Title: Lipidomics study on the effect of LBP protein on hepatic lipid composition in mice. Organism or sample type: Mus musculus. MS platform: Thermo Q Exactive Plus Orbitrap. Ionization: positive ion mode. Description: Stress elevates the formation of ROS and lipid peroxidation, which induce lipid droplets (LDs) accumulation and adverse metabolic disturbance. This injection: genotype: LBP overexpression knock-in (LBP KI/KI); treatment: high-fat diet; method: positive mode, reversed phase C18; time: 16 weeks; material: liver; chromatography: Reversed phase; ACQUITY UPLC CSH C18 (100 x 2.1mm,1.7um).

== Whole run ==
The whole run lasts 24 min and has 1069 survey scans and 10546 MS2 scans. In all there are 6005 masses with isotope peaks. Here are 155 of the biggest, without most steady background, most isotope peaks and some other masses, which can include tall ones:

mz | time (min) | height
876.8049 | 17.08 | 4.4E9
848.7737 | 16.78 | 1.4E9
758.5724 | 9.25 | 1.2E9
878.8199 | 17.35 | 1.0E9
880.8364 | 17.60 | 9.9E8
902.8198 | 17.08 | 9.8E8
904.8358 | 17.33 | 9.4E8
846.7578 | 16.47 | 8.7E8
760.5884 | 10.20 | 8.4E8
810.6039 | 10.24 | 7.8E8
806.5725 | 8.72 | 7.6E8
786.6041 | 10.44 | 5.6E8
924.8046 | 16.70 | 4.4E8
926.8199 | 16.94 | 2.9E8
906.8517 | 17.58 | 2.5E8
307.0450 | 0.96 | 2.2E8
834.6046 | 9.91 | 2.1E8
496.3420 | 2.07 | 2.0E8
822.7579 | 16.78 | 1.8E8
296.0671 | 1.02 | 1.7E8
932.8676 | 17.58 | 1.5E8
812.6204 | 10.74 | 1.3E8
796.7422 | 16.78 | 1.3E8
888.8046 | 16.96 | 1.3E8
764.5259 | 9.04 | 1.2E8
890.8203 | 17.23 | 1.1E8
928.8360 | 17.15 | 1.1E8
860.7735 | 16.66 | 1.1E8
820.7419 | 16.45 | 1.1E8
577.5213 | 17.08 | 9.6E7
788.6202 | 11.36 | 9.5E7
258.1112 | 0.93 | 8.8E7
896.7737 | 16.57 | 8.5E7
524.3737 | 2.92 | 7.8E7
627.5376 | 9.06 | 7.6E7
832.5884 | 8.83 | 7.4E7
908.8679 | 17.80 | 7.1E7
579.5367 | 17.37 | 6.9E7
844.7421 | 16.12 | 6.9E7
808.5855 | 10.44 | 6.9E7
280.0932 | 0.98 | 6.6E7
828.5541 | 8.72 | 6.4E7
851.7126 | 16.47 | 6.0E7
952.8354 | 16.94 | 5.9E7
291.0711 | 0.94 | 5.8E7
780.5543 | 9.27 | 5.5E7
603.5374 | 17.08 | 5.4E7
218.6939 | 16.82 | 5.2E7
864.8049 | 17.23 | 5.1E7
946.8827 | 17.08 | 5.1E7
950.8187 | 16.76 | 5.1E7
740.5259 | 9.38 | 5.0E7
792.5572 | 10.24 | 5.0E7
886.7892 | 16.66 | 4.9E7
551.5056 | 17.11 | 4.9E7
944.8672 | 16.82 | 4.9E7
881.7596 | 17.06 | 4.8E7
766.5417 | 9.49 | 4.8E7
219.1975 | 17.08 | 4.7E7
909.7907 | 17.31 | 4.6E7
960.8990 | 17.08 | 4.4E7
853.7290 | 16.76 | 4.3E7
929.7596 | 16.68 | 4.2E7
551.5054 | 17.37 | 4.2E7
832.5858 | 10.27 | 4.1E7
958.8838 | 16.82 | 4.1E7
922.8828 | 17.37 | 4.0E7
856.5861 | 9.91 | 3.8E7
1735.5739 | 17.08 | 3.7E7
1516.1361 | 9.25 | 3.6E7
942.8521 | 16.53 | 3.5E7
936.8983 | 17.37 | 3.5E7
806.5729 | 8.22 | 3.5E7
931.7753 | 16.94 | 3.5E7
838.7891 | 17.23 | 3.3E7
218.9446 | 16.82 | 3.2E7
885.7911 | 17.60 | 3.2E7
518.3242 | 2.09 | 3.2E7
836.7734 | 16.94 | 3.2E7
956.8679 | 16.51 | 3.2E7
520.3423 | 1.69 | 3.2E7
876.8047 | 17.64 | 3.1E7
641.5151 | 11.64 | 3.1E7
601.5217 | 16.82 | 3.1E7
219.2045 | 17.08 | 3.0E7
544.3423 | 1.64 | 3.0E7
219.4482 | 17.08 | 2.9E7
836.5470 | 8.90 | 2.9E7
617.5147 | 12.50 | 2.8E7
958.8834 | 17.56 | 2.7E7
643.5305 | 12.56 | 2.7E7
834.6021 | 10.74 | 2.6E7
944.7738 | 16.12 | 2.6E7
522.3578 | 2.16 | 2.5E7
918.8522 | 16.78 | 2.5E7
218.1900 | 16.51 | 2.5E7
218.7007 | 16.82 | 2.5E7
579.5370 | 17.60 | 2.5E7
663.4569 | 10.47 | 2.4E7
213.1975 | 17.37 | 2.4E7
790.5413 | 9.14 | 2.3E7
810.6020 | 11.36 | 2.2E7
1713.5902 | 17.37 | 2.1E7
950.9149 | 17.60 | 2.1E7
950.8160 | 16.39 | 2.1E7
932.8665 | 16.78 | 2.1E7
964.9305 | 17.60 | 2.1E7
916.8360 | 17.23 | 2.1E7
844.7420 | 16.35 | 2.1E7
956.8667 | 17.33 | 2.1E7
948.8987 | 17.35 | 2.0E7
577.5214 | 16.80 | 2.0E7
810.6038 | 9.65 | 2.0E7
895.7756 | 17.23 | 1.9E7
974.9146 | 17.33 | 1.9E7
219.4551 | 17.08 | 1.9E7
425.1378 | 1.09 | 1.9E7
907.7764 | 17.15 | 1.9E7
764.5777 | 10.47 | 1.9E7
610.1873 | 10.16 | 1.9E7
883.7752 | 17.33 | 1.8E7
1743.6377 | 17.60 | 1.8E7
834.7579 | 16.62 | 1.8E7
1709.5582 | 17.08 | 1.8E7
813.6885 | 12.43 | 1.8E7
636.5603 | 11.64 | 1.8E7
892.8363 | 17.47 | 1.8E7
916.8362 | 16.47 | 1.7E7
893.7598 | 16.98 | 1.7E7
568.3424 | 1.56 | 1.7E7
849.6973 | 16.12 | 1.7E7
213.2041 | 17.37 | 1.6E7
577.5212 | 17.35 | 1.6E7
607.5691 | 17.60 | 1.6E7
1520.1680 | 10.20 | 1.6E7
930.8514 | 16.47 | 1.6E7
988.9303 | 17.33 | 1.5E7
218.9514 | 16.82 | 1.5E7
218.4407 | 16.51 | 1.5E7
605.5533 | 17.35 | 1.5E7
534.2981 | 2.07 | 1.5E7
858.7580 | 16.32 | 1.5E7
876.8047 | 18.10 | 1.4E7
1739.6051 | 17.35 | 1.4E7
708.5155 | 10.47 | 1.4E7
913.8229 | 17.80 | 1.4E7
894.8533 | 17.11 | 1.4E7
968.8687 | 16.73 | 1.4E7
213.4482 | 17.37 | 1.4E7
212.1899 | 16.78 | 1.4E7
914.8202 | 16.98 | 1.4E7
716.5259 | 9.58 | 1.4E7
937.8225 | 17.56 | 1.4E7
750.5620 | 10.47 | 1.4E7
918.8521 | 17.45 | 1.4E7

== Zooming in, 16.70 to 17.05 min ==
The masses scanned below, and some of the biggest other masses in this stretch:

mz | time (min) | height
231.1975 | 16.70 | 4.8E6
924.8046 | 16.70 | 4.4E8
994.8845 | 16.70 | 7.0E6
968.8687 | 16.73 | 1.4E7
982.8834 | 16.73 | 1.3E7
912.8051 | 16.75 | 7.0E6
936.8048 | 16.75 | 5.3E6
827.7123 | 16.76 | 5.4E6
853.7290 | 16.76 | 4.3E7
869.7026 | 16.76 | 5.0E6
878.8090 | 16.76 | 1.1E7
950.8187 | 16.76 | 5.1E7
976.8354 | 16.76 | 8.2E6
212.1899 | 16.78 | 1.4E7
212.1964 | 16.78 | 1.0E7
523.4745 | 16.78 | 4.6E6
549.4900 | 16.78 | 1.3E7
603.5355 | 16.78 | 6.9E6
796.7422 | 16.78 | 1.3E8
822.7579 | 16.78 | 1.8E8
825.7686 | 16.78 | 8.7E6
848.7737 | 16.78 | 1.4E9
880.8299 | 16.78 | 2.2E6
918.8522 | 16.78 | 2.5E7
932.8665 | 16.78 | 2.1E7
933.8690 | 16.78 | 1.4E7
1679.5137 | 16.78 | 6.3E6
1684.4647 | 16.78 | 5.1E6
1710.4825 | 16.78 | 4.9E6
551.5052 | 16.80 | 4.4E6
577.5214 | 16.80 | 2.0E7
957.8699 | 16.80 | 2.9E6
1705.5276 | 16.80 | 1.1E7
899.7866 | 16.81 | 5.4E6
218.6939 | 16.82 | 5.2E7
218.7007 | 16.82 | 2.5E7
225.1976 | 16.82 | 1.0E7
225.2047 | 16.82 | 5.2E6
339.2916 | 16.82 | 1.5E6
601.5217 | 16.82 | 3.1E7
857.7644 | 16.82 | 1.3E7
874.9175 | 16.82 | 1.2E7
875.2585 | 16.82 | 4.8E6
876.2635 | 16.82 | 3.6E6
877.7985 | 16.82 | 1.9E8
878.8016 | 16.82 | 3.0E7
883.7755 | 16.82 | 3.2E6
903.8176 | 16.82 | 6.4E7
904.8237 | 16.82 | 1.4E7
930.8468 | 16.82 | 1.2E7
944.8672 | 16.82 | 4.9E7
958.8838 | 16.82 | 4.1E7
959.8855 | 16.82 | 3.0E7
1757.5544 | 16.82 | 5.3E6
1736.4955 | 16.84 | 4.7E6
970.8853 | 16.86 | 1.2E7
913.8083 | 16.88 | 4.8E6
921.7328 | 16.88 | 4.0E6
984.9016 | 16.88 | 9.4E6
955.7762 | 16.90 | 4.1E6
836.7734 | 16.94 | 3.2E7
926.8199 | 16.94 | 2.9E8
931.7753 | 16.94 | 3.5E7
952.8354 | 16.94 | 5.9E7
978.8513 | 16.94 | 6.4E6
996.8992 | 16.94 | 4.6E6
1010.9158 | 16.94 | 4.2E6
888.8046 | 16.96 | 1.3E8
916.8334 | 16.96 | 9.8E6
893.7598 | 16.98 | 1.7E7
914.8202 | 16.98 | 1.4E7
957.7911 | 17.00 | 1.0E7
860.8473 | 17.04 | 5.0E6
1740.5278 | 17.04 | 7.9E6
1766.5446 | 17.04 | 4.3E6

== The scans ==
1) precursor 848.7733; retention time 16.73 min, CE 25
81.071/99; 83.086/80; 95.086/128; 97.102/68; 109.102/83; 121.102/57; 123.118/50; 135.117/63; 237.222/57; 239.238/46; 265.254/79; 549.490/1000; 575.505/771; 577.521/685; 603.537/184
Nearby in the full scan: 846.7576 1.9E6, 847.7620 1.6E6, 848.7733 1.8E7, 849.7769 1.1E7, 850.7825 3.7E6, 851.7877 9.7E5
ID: Level 3: TG 50:2 | C53H98O6 | [M+NH4]+.
Fragment ions:
- m/z 81.071 C6H9+
- m/z 83.086 C6H11+
- m/z 95.086 C7H11+
- m/z 97.102 C7H13+
- m/z 109.102 C8H13+
- m/z 121.102 C9H13+
- m/z 123.118 C9H15+
- m/z 135.117 C10H15+

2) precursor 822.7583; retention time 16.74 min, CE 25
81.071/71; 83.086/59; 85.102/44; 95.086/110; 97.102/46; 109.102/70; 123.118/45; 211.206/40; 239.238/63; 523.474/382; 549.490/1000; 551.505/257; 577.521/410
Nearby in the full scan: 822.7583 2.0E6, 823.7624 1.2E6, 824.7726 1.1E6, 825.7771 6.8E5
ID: Level 3: TG 48:1 | C51H96O6 | [M+NH4]+.
Fragment ions:
- m/z 81.071 C6H9+
- m/z 83.086 C6H11+
- m/z 85.102 C6H13+
- m/z 95.086 C7H11+
- m/z 97.102 C7H13+
- m/z 109.102 C8H13+
- m/z 123.118 C9H15+
- m/z 211.206 C14H27O+

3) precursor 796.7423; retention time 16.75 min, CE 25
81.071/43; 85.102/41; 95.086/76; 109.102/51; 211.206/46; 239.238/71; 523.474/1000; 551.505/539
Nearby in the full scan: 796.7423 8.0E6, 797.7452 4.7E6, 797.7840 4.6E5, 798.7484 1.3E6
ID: [M+NH4]+ of TG 46:0, C49H94O6 (rule-based lipid annotation).
Fragment ions:
- m/z 81.071 C6H9+
- m/z 85.102 C6H13+
- m/z 95.086 C7H11+
- m/z 109.102 C8H13+
- m/z 211.206 C14H27O+

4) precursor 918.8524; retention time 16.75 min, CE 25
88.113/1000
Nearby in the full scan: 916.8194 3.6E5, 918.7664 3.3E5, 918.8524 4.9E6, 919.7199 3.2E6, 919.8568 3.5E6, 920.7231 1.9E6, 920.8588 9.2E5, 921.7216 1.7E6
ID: Ion formula probably C58H112NO6+. Estimated probability 0.75.

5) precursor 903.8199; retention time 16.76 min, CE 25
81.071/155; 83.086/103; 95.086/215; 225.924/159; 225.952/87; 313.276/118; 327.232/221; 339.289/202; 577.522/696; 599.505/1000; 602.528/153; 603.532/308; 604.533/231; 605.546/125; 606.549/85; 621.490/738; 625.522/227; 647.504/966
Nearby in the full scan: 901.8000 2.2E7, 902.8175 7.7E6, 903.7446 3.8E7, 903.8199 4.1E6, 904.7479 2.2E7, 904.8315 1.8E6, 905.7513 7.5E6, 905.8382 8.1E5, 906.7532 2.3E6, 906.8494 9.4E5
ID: Composition C56H107N2O6+; not identified further. This ion alone may not settle the call. Estimated probability 0.95.
Fragment ions:
- m/z 81.071 C6H9+
- m/z 83.086 C6H11+
- m/z 95.086 C7H11+
- m/z 313.276 C19H37O3+
- m/z 327.232 C17H31N2O4+
- m/z 599.505 C34H67N2O6+
- m/z 604.533 C38H70NO4+
- m/z 606.549 C38H72NO4+
- m/z 621.490 C36H65N2O6+
- m/z 625.522 C36H69N2O6+

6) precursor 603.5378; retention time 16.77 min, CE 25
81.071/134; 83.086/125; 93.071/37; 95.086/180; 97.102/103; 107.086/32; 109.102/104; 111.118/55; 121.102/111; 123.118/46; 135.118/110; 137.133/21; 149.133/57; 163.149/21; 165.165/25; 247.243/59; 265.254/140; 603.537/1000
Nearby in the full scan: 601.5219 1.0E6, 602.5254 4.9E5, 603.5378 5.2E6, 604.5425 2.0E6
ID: Ion C39H71O4+, likely [M+H-H2O]+ of C39H72O5; structure open. Estimated probability 0.94.
Fragment ions:
- m/z 81.071 C6H9+
- m/z 83.086 C6H11+
- m/z 93.071 C7H9+
- m/z 95.086 C7H11+
- m/z 97.102 C7H13+
- m/z 107.086 C8H11+
- m/z 109.102 C8H13+
- m/z 111.118 C8H15+
- m/z 121.102 C9H13+
- m/z 123.118 C9H15+
- m/z 135.118 C10H15+
- m/z 137.133 C10H17+
- m/z 149.133 C11H17+
- m/z 163.149 C12H19+
- m/z 165.165 C12H21+
- m/z 603.537 C39H71O4+ precursor

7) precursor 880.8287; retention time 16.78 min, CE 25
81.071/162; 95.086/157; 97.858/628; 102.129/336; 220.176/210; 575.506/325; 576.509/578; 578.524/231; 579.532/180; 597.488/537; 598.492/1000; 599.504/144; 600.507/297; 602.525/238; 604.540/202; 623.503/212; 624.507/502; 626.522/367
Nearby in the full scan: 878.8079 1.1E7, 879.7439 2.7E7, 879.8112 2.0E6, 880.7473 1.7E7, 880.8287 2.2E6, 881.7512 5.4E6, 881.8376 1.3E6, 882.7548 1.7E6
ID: Ion formula probably C55H108NO6+. The selected precursor is its M+2 isotope peak. The spectrum may be mixed.

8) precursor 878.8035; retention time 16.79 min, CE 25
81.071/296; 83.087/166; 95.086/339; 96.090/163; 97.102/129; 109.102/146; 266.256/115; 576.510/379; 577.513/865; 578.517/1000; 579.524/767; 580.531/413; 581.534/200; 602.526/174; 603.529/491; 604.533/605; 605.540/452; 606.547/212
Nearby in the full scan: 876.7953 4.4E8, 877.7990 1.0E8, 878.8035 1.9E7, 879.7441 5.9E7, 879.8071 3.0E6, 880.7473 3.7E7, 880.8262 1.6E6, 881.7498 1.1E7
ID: Ion formula probably C55H106NO6+. The selected precursor is its M+2 isotope peak. Estimated probability 0.59.

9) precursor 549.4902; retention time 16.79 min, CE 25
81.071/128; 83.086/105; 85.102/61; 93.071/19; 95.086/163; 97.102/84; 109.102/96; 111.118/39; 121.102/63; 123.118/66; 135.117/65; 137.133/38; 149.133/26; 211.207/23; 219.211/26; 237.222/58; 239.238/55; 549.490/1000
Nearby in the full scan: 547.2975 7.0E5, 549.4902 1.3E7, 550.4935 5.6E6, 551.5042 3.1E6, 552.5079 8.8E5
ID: Ion C35H65O4+, likely [M+H-H2O]+ of C35H66O5; structure open. Estimated probability 0.92.
Fragment ions:
- m/z 81.071 C6H9+
- m/z 83.086 C6H11+
- m/z 85.102 C6H13+
- m/z 93.071 C7H9+
- m/z 95.086 C7H11+
- m/z 97.102 C7H13+
- m/z 109.102 C8H13+
- m/z 111.118 C8H15+
- m/z 121.102 C9H13+
- m/z 123.118 C9H15+
- m/z 135.117 C10H15+
- m/z 137.133 C10H17+
- m/z 149.133 C11H17+
- m/z 211.207 C14H27O+
- m/z 549.490 C35H65O4+ precursor

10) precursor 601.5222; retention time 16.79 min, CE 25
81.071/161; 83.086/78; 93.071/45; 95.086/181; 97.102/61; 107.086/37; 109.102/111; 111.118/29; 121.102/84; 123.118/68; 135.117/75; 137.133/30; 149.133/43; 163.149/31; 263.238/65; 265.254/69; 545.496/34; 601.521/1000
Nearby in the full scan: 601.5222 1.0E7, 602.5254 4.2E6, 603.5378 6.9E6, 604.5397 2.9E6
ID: Ion C39H69O4+, likely [M+H-H2O]+ of C39H70O5; structure open. Estimated probability 0.95.
Fragment ions:
- m/z 81.071 C6H9+
- m/z 83.086 C6H11+
- m/z 93.071 C7H9+
- m/z 95.086 C7H11+
- m/z 97.102 C7H13+
- m/z 107.086 C8H11+
- m/z 109.102 C8H13+
- m/z 111.118 C8H15+
- m/z 121.102 C9H13+
- m/z 123.118 C9H15+
- m/z 135.117 C10H15+
- m/z 137.133 C10H17+
- m/z 149.133 C11H17+
- m/z 163.149 C12H19+
- m/z 545.496 C36H65O3+
- m/z 601.521 C39H69O4+ precursor

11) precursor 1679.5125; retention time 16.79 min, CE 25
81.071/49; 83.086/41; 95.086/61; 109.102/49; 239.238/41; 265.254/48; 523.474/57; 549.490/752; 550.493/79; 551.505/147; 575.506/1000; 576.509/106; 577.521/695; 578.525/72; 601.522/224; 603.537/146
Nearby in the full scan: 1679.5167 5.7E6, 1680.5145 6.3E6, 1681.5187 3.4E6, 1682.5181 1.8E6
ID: Elutes with scan 1, and the two masses fit one molecule, C53H98O6, as [M+NH4]+ there and [2M+NH4]+ here. The ion is then C106H200NO12+.

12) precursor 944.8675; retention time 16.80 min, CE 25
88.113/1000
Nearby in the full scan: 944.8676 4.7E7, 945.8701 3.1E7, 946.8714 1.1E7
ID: Composition C60H114NO6+; not identified further. This scan alone may not settle the call. Estimated probability 0.91.

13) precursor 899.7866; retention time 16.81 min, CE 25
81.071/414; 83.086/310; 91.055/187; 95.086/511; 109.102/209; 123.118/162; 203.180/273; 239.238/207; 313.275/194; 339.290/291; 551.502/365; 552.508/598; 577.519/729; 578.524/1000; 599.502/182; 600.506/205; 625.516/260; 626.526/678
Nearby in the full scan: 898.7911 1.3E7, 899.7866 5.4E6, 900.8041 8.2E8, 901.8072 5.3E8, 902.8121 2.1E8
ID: By mass alone: 123.118 C9H15+, 109.102 C8H13+, 95.086 C7H11+, 91.055 C7H7+, 83.086 C6H11+, 81.071 C6H9+. Formula: undetermined. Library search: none.

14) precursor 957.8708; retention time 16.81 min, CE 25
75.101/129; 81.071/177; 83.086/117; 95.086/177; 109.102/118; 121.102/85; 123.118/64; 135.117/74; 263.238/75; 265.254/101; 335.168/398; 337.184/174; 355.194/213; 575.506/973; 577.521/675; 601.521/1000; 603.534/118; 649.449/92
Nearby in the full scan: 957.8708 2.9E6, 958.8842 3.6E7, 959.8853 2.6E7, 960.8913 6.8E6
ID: Ion formula probably C61H114NO6+. The selected precursor is its M+1 isotope peak.

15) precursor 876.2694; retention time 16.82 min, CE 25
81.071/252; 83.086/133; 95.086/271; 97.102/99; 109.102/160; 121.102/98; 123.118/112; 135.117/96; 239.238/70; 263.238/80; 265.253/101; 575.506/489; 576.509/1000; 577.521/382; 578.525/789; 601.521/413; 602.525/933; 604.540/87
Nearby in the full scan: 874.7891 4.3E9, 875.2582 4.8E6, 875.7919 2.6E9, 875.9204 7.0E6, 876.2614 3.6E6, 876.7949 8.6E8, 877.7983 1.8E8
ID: By mass alone: 135.117 C10H15+, 123.118 C9H15+, 121.102 C9H13+, 109.102 C8H13+, 97.102 C7H13+, 95.086 C7H11+, 83.086 C6H11+, 81.071 C6H9+. Formula: undetermined. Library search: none. The spectrum may be mixed.

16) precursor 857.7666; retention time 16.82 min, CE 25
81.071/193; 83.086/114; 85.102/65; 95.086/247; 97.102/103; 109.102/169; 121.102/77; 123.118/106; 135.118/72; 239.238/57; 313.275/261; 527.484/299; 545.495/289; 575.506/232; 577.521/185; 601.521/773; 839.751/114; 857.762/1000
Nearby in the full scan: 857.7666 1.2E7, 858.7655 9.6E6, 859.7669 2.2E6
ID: Ion formula probably C55H101O6+.

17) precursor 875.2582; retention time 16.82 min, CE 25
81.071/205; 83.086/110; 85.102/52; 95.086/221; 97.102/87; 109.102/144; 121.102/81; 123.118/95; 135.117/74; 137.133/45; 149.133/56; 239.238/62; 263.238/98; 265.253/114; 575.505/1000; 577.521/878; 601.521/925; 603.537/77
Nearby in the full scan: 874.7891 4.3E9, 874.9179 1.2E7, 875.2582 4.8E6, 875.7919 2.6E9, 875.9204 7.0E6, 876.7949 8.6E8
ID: By mass alone: 135.117 C10H15+, 123.118 C9H15+, 121.102 C9H13+, 109.102 C8H13+, 97.102 C7H13+, 95.086 C7H11+, 85.102 C6H13+, 83.086 C6H11+, 81.071 C6H9+. Formula: undetermined. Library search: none. The spectrum may be mixed.

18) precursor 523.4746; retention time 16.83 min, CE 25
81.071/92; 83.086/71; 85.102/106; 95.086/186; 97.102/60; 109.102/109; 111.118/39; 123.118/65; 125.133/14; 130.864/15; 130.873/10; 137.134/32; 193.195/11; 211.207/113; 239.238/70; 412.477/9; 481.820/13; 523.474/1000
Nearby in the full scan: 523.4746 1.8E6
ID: Ion formula probably C33H63O4+. Estimated probability 0.66.
Fragment ions:
- m/z 81.071 C6H9+
- m/z 83.086 C6H11+
- m/z 85.102 C6H13+
- m/z 95.086 C7H11+
- m/z 97.102 C7H13+
- m/z 109.102 C8H13+
- m/z 111.118 C8H15+
- m/z 123.118 C9H15+
- m/z 125.133 C9H17+
- m/z 137.134 C10H17+
- m/z 211.207 C14H27O+
- m/z 239.238 C16H31O+
- m/z 523.474 C33H63O4+ precursor

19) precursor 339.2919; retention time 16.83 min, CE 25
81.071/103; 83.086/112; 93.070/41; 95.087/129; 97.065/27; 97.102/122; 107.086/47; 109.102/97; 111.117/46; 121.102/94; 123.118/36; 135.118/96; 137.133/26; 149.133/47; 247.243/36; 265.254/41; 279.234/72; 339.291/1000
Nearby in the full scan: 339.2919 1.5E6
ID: Composition C21H39O3+; not identified further. Estimated probability 1.00. Likely class: Glycerolipids.
Fragment ions:
- m/z 81.071 C6H9+
- m/z 83.086 C6H11+
- m/z 93.070 C7H9+
- m/z 95.087 C7H11+
- m/z 97.065 C6H9O+
- m/z 97.102 C7H13+
- m/z 107.086 C8H11+
- m/z 109.102 C8H13+
- m/z 111.117 C8H15+
- m/z 121.102 C9H13+
- m/z 123.118 C9H15+
- m/z 135.118 C10H15+
- m/z 137.133 C10H17+
- m/z 149.133 C11H17+
- m/z 265.254 C18H33O+
- m/z 279.234 C18H31O2+
- m/z 339.291 C21H39O3+ precursor

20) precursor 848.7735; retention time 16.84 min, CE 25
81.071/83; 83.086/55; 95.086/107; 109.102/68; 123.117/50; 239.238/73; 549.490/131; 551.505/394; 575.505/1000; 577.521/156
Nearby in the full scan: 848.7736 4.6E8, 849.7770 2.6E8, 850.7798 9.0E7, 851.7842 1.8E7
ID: [M+NH4]+ of TG 50:2, C53H98O6 (rule-based lipid annotation).
Fragment ions:
- m/z 81.071 C6H9+
- m/z 83.086 C6H11+
- m/z 95.086 C7H11+
- m/z 109.102 C8H13+
- m/z 123.117 C9H15+

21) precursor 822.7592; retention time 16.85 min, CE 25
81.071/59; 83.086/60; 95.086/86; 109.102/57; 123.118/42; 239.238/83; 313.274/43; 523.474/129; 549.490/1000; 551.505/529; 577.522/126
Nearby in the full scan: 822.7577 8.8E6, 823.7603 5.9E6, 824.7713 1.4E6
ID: Lipid: TG 48:1 (C51H96O6, [M+NH4]+). Sum composition; the individual chains are not resolved.
Fragment ions:
- m/z 81.071 C6H9+
- m/z 83.086 C6H11+
- m/z 95.086 C7H11+
- m/z 109.102 C8H13+
- m/z 123.118 C9H15+
- m/z 523.474 C33H63O4+
- m/z 577.522 C37H69O4+

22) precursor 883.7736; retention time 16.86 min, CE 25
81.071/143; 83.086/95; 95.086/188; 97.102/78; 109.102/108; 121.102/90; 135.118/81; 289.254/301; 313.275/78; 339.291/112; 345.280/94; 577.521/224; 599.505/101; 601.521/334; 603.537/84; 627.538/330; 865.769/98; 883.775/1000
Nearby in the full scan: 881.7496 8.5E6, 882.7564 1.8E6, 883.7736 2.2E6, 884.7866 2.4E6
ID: By mass alone: 135.118 C10H15+, 121.102 C9H13+, 109.102 C8H13+, 97.102 C7H13+, 95.086 C7H11+, 83.086 C6H11+, 81.071 C6H9+. Formula: undetermined. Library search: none.

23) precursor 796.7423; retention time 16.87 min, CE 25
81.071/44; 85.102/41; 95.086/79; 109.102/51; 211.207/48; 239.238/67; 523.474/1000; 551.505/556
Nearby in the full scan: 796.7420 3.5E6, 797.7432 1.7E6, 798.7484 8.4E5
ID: Level 3: TG 46:0 | C49H94O6 | [M+NH4]+.
Fragment ions:
- m/z 81.071 C6H9+
- m/z 85.102 C6H13+
- m/z 95.086 C7H11+
- m/z 109.102 C8H13+
- m/z 211.207 C14H27O+

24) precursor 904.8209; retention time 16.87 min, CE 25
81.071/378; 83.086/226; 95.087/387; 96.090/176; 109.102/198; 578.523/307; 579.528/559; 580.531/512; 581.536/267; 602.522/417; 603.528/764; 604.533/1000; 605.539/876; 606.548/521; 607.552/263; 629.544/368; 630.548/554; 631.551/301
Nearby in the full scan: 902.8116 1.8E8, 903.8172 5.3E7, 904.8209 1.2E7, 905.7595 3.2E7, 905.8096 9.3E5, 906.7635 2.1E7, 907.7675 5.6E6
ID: By mass alone: 109.102 C8H13+, 95.087 C7H11+, 83.086 C6H11+, 81.071 C6H9+. Formula: undetermined. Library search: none.

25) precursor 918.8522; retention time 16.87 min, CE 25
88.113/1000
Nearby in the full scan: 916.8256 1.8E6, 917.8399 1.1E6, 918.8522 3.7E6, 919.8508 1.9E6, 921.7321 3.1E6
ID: Composition C58H112NO6+; not identified further. Estimated probability 0.93. Likely class: Glycerolipids.

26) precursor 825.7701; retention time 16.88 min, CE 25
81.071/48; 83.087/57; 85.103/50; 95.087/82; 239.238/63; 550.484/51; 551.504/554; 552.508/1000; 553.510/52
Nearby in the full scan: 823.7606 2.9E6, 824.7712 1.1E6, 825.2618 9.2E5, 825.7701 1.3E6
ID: By mass alone: 95.087 C7H11+, 83.087 C6H11+. Formula: undetermined. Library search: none.

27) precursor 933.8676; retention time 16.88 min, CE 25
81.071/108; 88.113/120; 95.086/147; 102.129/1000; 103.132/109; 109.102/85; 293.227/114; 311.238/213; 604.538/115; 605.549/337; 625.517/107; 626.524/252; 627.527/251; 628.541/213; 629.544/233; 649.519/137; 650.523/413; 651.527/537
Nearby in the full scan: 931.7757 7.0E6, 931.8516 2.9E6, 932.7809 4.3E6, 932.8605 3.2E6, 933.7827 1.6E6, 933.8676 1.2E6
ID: Composition C59H114NO6+; not identified further. The selected precursor is its M+1 isotope peak. The spectrum may be mixed.

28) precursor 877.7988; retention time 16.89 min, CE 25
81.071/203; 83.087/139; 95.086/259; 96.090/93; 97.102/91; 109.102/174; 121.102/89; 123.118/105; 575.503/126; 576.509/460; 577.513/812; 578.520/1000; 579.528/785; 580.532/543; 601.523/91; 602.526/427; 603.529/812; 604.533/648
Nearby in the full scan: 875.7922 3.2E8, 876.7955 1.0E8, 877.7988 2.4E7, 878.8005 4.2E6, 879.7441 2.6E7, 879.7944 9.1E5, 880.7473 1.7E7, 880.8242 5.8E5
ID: Ion formula probably C54H105N2O6+. This ion alone may not settle the call. Estimated probability 0.52.
Fragment ions:
- m/z 81.071 C6H9+
- m/z 83.087 C6H11+
- m/z 95.086 C7H11+
- m/z 97.102 C7H13+
- m/z 109.102 C8H13+
- m/z 121.102 C9H13+
- m/z 123.118 C9H15+
- m/z 575.503 C32H67N2O6+
- m/z 577.513 C36H67NO4+•
- m/z 578.520 C36H68NO4+
- m/z 603.529 C38H69NO4+•
- m/z 604.533 C38H70NO4+

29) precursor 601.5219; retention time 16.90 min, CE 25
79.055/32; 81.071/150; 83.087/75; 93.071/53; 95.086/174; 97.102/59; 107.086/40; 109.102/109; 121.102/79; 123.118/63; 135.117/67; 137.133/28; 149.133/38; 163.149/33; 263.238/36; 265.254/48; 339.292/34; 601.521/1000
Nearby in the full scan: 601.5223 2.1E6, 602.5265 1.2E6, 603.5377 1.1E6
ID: Composition C39H69O4+; not identified further. Estimated probability 1.00.
Fragment ions:
- m/z 79.055 C6H7+
- m/z 81.071 C6H9+
- m/z 83.087 C6H11+
- m/z 93.071 C7H9+
- m/z 95.086 C7H11+
- m/z 97.102 C7H13+
- m/z 107.086 C8H11+
- m/z 109.102 C8H13+
- m/z 121.102 C9H13+
- m/z 123.118 C9H15+
- m/z 135.117 C10H15+
- m/z 137.133 C10H17+
- m/z 149.133 C11H17+
- m/z 163.149 C12H19+
- m/z 263.238 C18H31O+
- m/z 265.254 C18H33O+
- m/z 339.292 C21H39O3+
- m/z 601.521 C39H69O4+ precursor

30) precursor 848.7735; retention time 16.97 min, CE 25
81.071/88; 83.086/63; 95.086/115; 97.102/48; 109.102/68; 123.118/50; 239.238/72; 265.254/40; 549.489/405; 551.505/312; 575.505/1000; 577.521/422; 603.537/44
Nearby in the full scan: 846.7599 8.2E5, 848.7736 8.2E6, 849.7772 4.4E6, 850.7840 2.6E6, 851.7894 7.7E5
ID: [M+NH4]+ of TG 50:2, C53H98O6 (rule-based lipid annotation).
Fragment ions:
- m/z 81.071 C6H9+
- m/z 83.086 C6H11+
- m/z 95.086 C7H11+
- m/z 97.102 C7H13+
- m/z 109.102 C8H13+
- m/z 123.118 C9H15+
- m/z 265.254 C18H33O+

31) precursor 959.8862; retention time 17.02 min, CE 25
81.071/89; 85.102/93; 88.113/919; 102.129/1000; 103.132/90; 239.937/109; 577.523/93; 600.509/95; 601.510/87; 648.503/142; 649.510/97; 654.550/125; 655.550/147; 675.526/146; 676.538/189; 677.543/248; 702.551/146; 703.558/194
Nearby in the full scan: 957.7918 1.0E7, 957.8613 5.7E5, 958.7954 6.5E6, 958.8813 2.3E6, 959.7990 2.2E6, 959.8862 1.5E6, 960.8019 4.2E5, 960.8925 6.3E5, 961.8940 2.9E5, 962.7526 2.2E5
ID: Ion formula probably C61H116NO6+. The selected precursor is its M+1 isotope peak. Estimated probability 0.90. The spectrum may be mixed.

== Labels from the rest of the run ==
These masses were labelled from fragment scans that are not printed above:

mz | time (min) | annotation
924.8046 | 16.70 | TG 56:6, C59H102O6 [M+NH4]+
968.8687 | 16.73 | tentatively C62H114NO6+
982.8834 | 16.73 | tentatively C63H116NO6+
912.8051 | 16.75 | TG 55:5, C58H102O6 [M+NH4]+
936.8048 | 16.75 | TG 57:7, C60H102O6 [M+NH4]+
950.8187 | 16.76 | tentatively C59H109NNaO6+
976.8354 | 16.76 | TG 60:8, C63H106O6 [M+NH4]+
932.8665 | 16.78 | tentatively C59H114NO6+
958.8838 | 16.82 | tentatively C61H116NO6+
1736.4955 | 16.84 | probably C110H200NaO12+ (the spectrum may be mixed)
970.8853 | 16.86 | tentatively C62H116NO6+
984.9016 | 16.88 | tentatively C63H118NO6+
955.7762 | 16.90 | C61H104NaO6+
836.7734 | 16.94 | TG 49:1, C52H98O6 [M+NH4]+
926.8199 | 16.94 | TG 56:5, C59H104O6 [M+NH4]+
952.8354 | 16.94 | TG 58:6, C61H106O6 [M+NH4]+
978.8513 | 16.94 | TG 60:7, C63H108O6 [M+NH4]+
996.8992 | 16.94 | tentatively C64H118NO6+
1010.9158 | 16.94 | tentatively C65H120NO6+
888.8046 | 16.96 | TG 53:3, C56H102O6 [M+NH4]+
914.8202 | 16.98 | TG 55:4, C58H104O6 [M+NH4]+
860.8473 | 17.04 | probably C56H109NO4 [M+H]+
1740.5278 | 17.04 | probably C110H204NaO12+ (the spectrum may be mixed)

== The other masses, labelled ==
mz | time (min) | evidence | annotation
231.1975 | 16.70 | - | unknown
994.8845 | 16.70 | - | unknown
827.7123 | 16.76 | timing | probably [M+Na]+ of the molecule that gives 822.7579 (TG 48:1)
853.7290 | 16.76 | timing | probably [M+Na]+ of the molecule that gives 848.7737 (TG 50:2)
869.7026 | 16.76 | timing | probably [M+K]+ of the molecule that gives 848.7737 (TG 50:2)
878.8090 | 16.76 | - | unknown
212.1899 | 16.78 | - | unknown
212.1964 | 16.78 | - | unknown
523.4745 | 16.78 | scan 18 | tentatively C33H63O4+
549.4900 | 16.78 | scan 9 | probably C35H66O5 [M+H-H2O]+
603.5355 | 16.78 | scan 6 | probably C39H72O5 [M+H-H2O]+
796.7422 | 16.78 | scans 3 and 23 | TG 46:0, C49H94O6 [M+NH4]+
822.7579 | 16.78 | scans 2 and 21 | TG 48:1, C51H96O6 [M+NH4]+
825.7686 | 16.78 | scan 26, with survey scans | probably an isotope peak of 822.7579
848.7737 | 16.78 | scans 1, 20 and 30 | TG 50:2, C53H98O6 [M+NH4]+
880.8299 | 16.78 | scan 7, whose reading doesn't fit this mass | unknown
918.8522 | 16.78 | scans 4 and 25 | tentatively C58H112NO6+
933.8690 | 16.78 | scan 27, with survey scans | probably an isotope peak of 932.8665
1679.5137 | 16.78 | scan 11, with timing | probably [2M+NH4]+ of the molecule that gives 848.7737 (TG 50:2)
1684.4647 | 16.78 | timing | probably [2M+Na]+ of the molecule that gives 848.7737 (TG 50:2)
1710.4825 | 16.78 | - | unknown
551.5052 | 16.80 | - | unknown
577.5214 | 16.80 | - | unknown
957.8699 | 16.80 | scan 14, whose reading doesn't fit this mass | unknown
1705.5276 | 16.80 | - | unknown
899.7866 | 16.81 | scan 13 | unknown
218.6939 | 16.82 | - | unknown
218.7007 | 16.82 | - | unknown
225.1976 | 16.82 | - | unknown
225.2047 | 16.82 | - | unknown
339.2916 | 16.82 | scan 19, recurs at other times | C21H39O3+ (perhaps background, or a peak's tail)
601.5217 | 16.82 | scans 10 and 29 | probably C39H70O5 [M+H-H2O]+
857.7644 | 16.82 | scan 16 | tentatively C55H101O6+
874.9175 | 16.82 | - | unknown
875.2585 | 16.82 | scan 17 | unknown
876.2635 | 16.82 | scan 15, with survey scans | probably an isotope peak of 875.2585
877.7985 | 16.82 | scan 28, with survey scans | probably an isotope peak of 874.7889, and not the ion that its scan alone suggests
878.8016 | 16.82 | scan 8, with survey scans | probably an isotope peak of 874.7889
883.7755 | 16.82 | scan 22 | unknown
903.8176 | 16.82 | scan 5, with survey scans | probably an isotope peak of 900.8041, and not the ion that its scan alone suggests
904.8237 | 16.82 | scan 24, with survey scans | probably an isotope peak of 900.8041
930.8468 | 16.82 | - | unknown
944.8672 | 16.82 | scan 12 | probably C60H114NO6+
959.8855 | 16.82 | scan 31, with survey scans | probably an isotope peak of 958.8838
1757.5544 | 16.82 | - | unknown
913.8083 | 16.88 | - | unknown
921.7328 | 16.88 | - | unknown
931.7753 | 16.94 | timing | probably [M+Na]+ of the molecule that gives 926.8199 (TG 56:5)
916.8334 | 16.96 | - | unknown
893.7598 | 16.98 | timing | probably [M+Na]+ of the molecule that gives 888.8046 (TG 53:3)
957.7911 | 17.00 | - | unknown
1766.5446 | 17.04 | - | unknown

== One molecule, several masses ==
- At 16.78 min, 5 masses probably come from one molecule, TG 50:2 (C53H98O6): 848.7737 [M+NH4]+, 853.7290 [M+Na]+, 869.7026 [M+K]+, 1684.4647 [2M+Na]+ and 1679.5137 [2M+NH4]+.
- At 16.78 min, 2 masses probably come from one molecule, TG 48:1 (C51H96O6): 822.7579 [M+NH4]+ and 827.7123 [M+Na]+.
- At 16.94 min, 2 masses probably come from one molecule, TG 56:5 (C59H104O6): 926.8199 [M+NH4]+ and 931.7753 [M+Na]+.
- At 16.96 min, 2 masses probably come from one molecule, TG 53:3 (C56H102O6): 888.8046 [M+NH4]+ and 893.7598 [M+Na]+.